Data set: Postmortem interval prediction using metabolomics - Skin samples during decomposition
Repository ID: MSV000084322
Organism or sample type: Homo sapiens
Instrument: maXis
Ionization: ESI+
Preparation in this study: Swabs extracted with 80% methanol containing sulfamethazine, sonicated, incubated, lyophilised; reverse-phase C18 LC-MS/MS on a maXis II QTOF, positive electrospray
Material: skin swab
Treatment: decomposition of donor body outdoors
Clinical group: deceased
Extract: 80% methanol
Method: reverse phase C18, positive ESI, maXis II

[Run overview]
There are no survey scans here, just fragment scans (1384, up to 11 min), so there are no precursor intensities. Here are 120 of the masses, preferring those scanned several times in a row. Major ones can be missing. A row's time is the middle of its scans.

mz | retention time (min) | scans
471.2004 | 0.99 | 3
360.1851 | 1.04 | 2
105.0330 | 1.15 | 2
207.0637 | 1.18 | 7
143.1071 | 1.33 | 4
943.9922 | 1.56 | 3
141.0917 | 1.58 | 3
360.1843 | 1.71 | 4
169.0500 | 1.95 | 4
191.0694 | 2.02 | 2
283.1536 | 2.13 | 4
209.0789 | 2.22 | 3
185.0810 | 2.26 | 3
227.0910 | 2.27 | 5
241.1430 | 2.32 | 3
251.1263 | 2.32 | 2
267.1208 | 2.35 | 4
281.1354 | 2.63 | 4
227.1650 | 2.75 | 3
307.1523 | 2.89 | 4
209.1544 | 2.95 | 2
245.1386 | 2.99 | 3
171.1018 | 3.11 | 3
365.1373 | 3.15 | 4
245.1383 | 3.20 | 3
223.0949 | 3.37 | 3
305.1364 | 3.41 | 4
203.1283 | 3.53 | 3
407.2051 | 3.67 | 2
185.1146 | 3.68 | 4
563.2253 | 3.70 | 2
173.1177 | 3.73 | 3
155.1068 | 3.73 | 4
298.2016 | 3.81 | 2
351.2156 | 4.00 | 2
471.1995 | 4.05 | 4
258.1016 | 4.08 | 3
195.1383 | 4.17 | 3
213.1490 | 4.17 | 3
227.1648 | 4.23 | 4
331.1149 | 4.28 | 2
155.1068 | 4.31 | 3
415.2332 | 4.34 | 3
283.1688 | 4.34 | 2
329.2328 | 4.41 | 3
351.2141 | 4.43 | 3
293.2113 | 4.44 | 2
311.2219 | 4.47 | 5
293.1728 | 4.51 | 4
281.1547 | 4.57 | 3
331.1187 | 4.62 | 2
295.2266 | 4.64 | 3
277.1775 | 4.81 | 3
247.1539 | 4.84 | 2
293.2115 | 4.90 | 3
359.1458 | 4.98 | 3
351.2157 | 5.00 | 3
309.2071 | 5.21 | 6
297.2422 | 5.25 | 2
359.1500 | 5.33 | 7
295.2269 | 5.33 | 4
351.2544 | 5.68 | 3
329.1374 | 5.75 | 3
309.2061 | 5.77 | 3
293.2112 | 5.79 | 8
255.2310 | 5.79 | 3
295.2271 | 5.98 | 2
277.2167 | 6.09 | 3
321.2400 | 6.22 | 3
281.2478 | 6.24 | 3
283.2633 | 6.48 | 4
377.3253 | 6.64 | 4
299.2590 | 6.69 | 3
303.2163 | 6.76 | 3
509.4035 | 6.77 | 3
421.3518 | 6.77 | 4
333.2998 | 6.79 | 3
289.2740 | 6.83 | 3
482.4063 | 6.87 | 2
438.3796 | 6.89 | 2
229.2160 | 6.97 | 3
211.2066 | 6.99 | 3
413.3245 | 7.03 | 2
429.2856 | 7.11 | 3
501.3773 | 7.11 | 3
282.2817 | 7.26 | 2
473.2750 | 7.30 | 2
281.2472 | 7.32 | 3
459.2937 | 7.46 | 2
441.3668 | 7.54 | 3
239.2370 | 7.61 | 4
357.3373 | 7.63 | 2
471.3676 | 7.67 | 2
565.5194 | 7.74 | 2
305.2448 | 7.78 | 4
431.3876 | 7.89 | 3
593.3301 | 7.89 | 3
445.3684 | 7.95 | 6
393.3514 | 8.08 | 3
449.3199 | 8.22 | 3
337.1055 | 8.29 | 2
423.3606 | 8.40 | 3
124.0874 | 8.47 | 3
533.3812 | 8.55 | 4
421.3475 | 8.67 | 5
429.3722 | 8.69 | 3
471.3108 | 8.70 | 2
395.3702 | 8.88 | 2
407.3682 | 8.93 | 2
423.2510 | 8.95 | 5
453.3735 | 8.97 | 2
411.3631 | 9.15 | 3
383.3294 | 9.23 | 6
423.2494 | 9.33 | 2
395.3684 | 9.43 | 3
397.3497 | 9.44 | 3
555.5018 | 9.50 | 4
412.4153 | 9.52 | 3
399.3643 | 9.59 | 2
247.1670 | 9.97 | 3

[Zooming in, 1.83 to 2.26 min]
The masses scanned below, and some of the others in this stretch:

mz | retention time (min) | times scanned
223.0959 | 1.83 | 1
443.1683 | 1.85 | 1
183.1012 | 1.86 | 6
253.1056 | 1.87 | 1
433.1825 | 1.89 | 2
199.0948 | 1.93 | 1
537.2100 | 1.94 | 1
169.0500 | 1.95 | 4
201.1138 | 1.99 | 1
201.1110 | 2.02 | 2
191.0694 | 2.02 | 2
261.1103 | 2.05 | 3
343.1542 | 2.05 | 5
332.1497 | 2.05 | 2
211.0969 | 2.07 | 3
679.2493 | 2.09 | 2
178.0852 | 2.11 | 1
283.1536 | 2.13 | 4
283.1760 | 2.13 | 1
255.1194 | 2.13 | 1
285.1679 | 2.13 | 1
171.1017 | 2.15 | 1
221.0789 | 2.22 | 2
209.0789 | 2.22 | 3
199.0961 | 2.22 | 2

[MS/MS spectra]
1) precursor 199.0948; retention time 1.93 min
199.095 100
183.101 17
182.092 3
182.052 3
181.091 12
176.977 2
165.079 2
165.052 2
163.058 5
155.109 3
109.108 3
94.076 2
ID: Tentative composition C10H15O4+. This scan alone may not settle the call.

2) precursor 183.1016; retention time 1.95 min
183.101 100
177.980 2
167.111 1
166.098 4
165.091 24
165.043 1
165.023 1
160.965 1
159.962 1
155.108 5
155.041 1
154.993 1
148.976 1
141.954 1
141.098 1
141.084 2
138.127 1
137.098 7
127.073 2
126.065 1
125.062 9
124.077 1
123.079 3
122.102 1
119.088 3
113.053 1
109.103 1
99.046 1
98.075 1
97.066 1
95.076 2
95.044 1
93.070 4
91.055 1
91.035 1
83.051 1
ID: C10H15O3+; most likely C10H14O3 as [M+H]+. No structure assigned. This scan alone may not settle the call.
Fragment ions: 83.051 C5H7O+ | 91.055 C7H7+ (loss of C3H8O3) | 93.070 C7H9+ (loss of C3H6O3) | 97.066 C6H9O+ (loss of C4H6O2) | 99.046 C5H7O2+ (loss of C5H8O) | 123.079 C8H11O+ (loss of C2H4O2) | 137.098 C9H13O+ (loss of CH2O2) | 155.108 C9H15O2+ (loss of CO) | 165.091 C10H13O2+ (loss of H2O) | 183.101 C10H15O3+ (precursor)

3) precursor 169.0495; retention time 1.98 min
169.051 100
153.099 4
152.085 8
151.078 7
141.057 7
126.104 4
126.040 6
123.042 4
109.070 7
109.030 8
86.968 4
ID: Ion formula C8H9O4+; adduct and structure open. This scan alone may not settle the call.

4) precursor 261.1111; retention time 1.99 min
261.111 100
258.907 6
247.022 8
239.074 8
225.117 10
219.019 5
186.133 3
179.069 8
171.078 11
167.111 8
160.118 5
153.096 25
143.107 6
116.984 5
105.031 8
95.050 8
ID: Tentative composition C13H18NaO4+. This ion alone may not settle the call.

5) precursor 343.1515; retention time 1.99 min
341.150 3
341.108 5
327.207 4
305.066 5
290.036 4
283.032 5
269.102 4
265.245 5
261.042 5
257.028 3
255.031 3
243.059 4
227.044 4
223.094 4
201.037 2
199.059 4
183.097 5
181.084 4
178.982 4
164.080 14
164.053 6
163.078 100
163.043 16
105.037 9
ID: Ion formula C20H23O5+; adduct and structure open. This scan alone may not settle the call. Some main peaks are unassigned, so the spectrum may be mixed.

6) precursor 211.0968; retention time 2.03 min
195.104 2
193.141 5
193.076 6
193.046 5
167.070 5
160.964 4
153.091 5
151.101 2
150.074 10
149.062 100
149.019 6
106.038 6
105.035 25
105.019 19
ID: [M+H]+ of C11H14O4, probably 2-(2-Hydroxyethoxy)ethyl benzoate, O=C(OCCOCCO)c1ccccc1.
Fragment ions: 105.019 C3H5O4+ | 105.035 C7H5O+ benzoyl | 149.062 C9H9O2+ (*CCOC(=O)c1ccccc1) | 153.091 C9H13O2+ (loss of C2H2O2) | 167.070 C9H11O3+ (loss of C2H4O)
Chance of each structure for C11H14O4 [M+H]+: 2-(2-Hydroxyethoxy)ethyl benzoate, O=C(OCCOCCO)c1ccccc1, p=0.79 | something else, p=0.21

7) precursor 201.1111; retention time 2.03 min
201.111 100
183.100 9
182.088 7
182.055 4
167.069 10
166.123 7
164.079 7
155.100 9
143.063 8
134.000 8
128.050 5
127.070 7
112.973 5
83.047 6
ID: Tentative composition C10H17O4+. This scan alone may not settle the call.

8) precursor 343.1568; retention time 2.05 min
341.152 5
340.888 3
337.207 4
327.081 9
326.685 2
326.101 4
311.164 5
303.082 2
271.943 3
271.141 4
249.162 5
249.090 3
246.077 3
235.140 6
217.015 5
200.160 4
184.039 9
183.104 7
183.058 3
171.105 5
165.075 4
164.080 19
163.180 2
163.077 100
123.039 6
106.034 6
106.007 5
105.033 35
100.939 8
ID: [M+H]+ of C20H22O5; a weak lead is Di(propylene glycol) dibenzoate, CC(COCC(C)OC(=O)c1ccccc1)OC(=O)c1ccccc1 or something close to it. This scan alone may not settle the call.
Fragment ions: 105.033 C7H5O+ | 163.077 C10H11O2+ | 165.075 C6H13O5+ | 183.104 C10H15O3+
Chance of each structure for C20H22O5 [M+H]+: Di(propylene glycol) dibenzoate, CC(COCC(C)OC(=O)c1ccccc1)OC(=O)c1ccccc1, p=0.35 | 2-(2-benzoyloxypropoxy)propyl benzoate, CC(COC(=O)c1ccccc1)OCC(C)OC(=O)c1ccccc1, p=0.08 | 3-(3-benzoyloxypropoxy)propyl benzoate, O=C(OCCCOCCCOC(=O)c1ccccc1)c1ccccc1, p=0.05 | something else, p=0.52

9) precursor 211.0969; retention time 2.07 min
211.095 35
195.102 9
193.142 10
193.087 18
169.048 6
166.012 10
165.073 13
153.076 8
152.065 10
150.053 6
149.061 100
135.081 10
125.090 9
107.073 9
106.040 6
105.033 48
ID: C11H15O4+; most likely C11H14O4 as [M+H]+. No structure assigned.
Fragment ions: 105.033 C7H5O+ | 135.081 C9H11O+ (loss of C2H4O3) | 149.061 C9H9O2+ (loss of C2H6O2) | 169.048 C8H9O4+ (loss of C3H6) | 193.087 C11H13O3+ (loss of H2O) | 211.095 C11H15O4+ (precursor)
Chance of each structure for C11H14O4 [M+H]+: 2-(2-Hydroxyethoxy)ethyl benzoate, O=C(OCCOCCO)c1ccccc1, p=0.36 | something else, p=0.64

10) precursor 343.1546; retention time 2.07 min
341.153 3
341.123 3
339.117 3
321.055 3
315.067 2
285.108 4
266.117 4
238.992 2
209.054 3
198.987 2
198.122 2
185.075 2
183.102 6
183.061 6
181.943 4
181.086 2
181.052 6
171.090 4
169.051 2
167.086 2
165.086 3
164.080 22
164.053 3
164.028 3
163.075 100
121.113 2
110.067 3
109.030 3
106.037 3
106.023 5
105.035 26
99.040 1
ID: Tentatively Di(propylene glycol) dibenzoate, CC(COCC(C)OC(=O)c1ccccc1)OC(=O)c1ccccc1 (C20H22O5, [M+H]+). This scan alone may not settle the call.
Fragment ions: 105.035 C7H5O+ | 163.075 C10H11O2+ | 183.102 C10H15O3+
Chance of each structure for C20H22O5 [M+H]+: Di(propylene glycol) dibenzoate, CC(COCC(C)OC(=O)c1ccccc1)OC(=O)c1ccccc1, p=0.50 | 3-(3-benzoyloxypropoxy)propyl benzoate, O=C(OCCCOCCCOC(=O)c1ccccc1)c1ccccc1, p=0.07 | 2-(2-benzoyloxypropoxy)propyl benzoate, CC(COC(=O)c1ccccc1)OCC(C)OC(=O)c1ccccc1, p=0.06 | something else, p=0.37

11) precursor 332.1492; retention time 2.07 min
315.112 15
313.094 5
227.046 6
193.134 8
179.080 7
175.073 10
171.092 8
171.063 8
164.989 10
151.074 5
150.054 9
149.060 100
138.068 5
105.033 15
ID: Tentative composition C18H22NO5+.
Fragment ions: 105.033 C7H5O+ | 149.060 C9H9O2+ | 150.054 C8H8NO2+ | 171.063 C8H11O4+

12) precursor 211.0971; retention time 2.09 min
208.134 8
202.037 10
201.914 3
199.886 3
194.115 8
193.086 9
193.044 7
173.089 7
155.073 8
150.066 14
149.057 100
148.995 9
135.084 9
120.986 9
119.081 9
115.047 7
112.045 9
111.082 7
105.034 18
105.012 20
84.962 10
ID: Ion formula C11H15O4+; adduct and structure open. This scan alone may not settle the call. Some main peaks are unassigned, so the spectrum may be mixed.

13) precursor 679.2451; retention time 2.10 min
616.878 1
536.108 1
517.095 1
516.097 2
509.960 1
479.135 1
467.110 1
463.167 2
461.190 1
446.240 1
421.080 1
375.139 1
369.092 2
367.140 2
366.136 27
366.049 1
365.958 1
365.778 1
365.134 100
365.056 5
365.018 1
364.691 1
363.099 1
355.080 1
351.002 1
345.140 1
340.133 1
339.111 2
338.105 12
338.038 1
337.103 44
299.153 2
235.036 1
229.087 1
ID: Tentative composition C35H35N8O5S+. This scan alone may not settle the call.
Chance of each structure for C35H34N8O5S [M+H]+: [C-]#[N+]C(=Cc1cc2c(s1)-c1ccc(N(C)CCOC(=O)NCc3ccc(COc4nc(N)nc5nc[nH]c45)cc3)cc1C2(C)C)C(=O)OC, p=0.24 | COC(=O)C(C#N)=Cc1cc2c(s1)-c1ccc(N(C)CCOC(=O)NCc3ccc(COc4nc(N)nc5nc[nH]c45)cc3)cc1C2(C)C, p=0.07 | something else, p=0.69

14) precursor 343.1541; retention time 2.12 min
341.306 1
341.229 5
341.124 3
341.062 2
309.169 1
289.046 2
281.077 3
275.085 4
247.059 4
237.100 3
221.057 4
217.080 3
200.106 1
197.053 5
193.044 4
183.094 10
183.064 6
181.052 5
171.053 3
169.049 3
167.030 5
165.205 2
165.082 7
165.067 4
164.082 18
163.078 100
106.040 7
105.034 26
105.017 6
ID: Ion formula C20H23O5+; adduct and structure open. This scan alone may not settle the call. Some main peaks are unassigned, so the spectrum may be mixed.

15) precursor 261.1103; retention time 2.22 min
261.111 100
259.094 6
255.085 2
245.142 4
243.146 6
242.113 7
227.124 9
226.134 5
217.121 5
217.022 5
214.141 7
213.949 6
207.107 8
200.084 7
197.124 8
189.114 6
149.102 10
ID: Tentative composition C13H18NaO4+. This ion alone may not settle the call.

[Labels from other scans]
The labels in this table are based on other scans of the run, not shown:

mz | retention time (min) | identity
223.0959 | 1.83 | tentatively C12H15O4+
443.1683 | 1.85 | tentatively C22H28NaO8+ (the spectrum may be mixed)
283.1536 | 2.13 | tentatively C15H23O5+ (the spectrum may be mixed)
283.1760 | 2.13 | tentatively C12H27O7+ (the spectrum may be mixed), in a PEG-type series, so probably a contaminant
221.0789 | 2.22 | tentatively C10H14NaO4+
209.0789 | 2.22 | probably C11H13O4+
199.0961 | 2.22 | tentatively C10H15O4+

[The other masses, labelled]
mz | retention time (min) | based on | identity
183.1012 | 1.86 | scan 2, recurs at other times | probably C10H14O3 [M+H]+ (perhaps background, or a peak's tail)
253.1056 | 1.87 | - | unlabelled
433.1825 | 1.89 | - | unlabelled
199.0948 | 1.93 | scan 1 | tentatively C10H15O4+
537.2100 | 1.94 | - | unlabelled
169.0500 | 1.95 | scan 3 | probably C8H9O4+
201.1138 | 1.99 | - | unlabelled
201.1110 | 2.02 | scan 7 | tentatively C10H17O4+
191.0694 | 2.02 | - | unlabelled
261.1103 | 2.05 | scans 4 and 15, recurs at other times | tentatively C13H18NaO4+ (perhaps background, or a peak's tail)
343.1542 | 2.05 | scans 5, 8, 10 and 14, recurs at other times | tentatively Di(propylene glycol) dibenzoate or an isomer, C20H22O5 [M+H]+, usually a lab contaminant (perhaps background, or a peak's tail)
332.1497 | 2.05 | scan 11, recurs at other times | tentatively C18H22NO5+ (perhaps background, or a peak's tail)
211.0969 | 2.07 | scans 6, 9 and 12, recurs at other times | likely 2-(2-Hydroxyethoxy)ethyl benzoate, C11H14O4 [M+H]+, usually a lab contaminant (perhaps background, or a peak's tail)
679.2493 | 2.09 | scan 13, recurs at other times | tentatively C35H35N8O5S+ (perhaps background, or a peak's tail)
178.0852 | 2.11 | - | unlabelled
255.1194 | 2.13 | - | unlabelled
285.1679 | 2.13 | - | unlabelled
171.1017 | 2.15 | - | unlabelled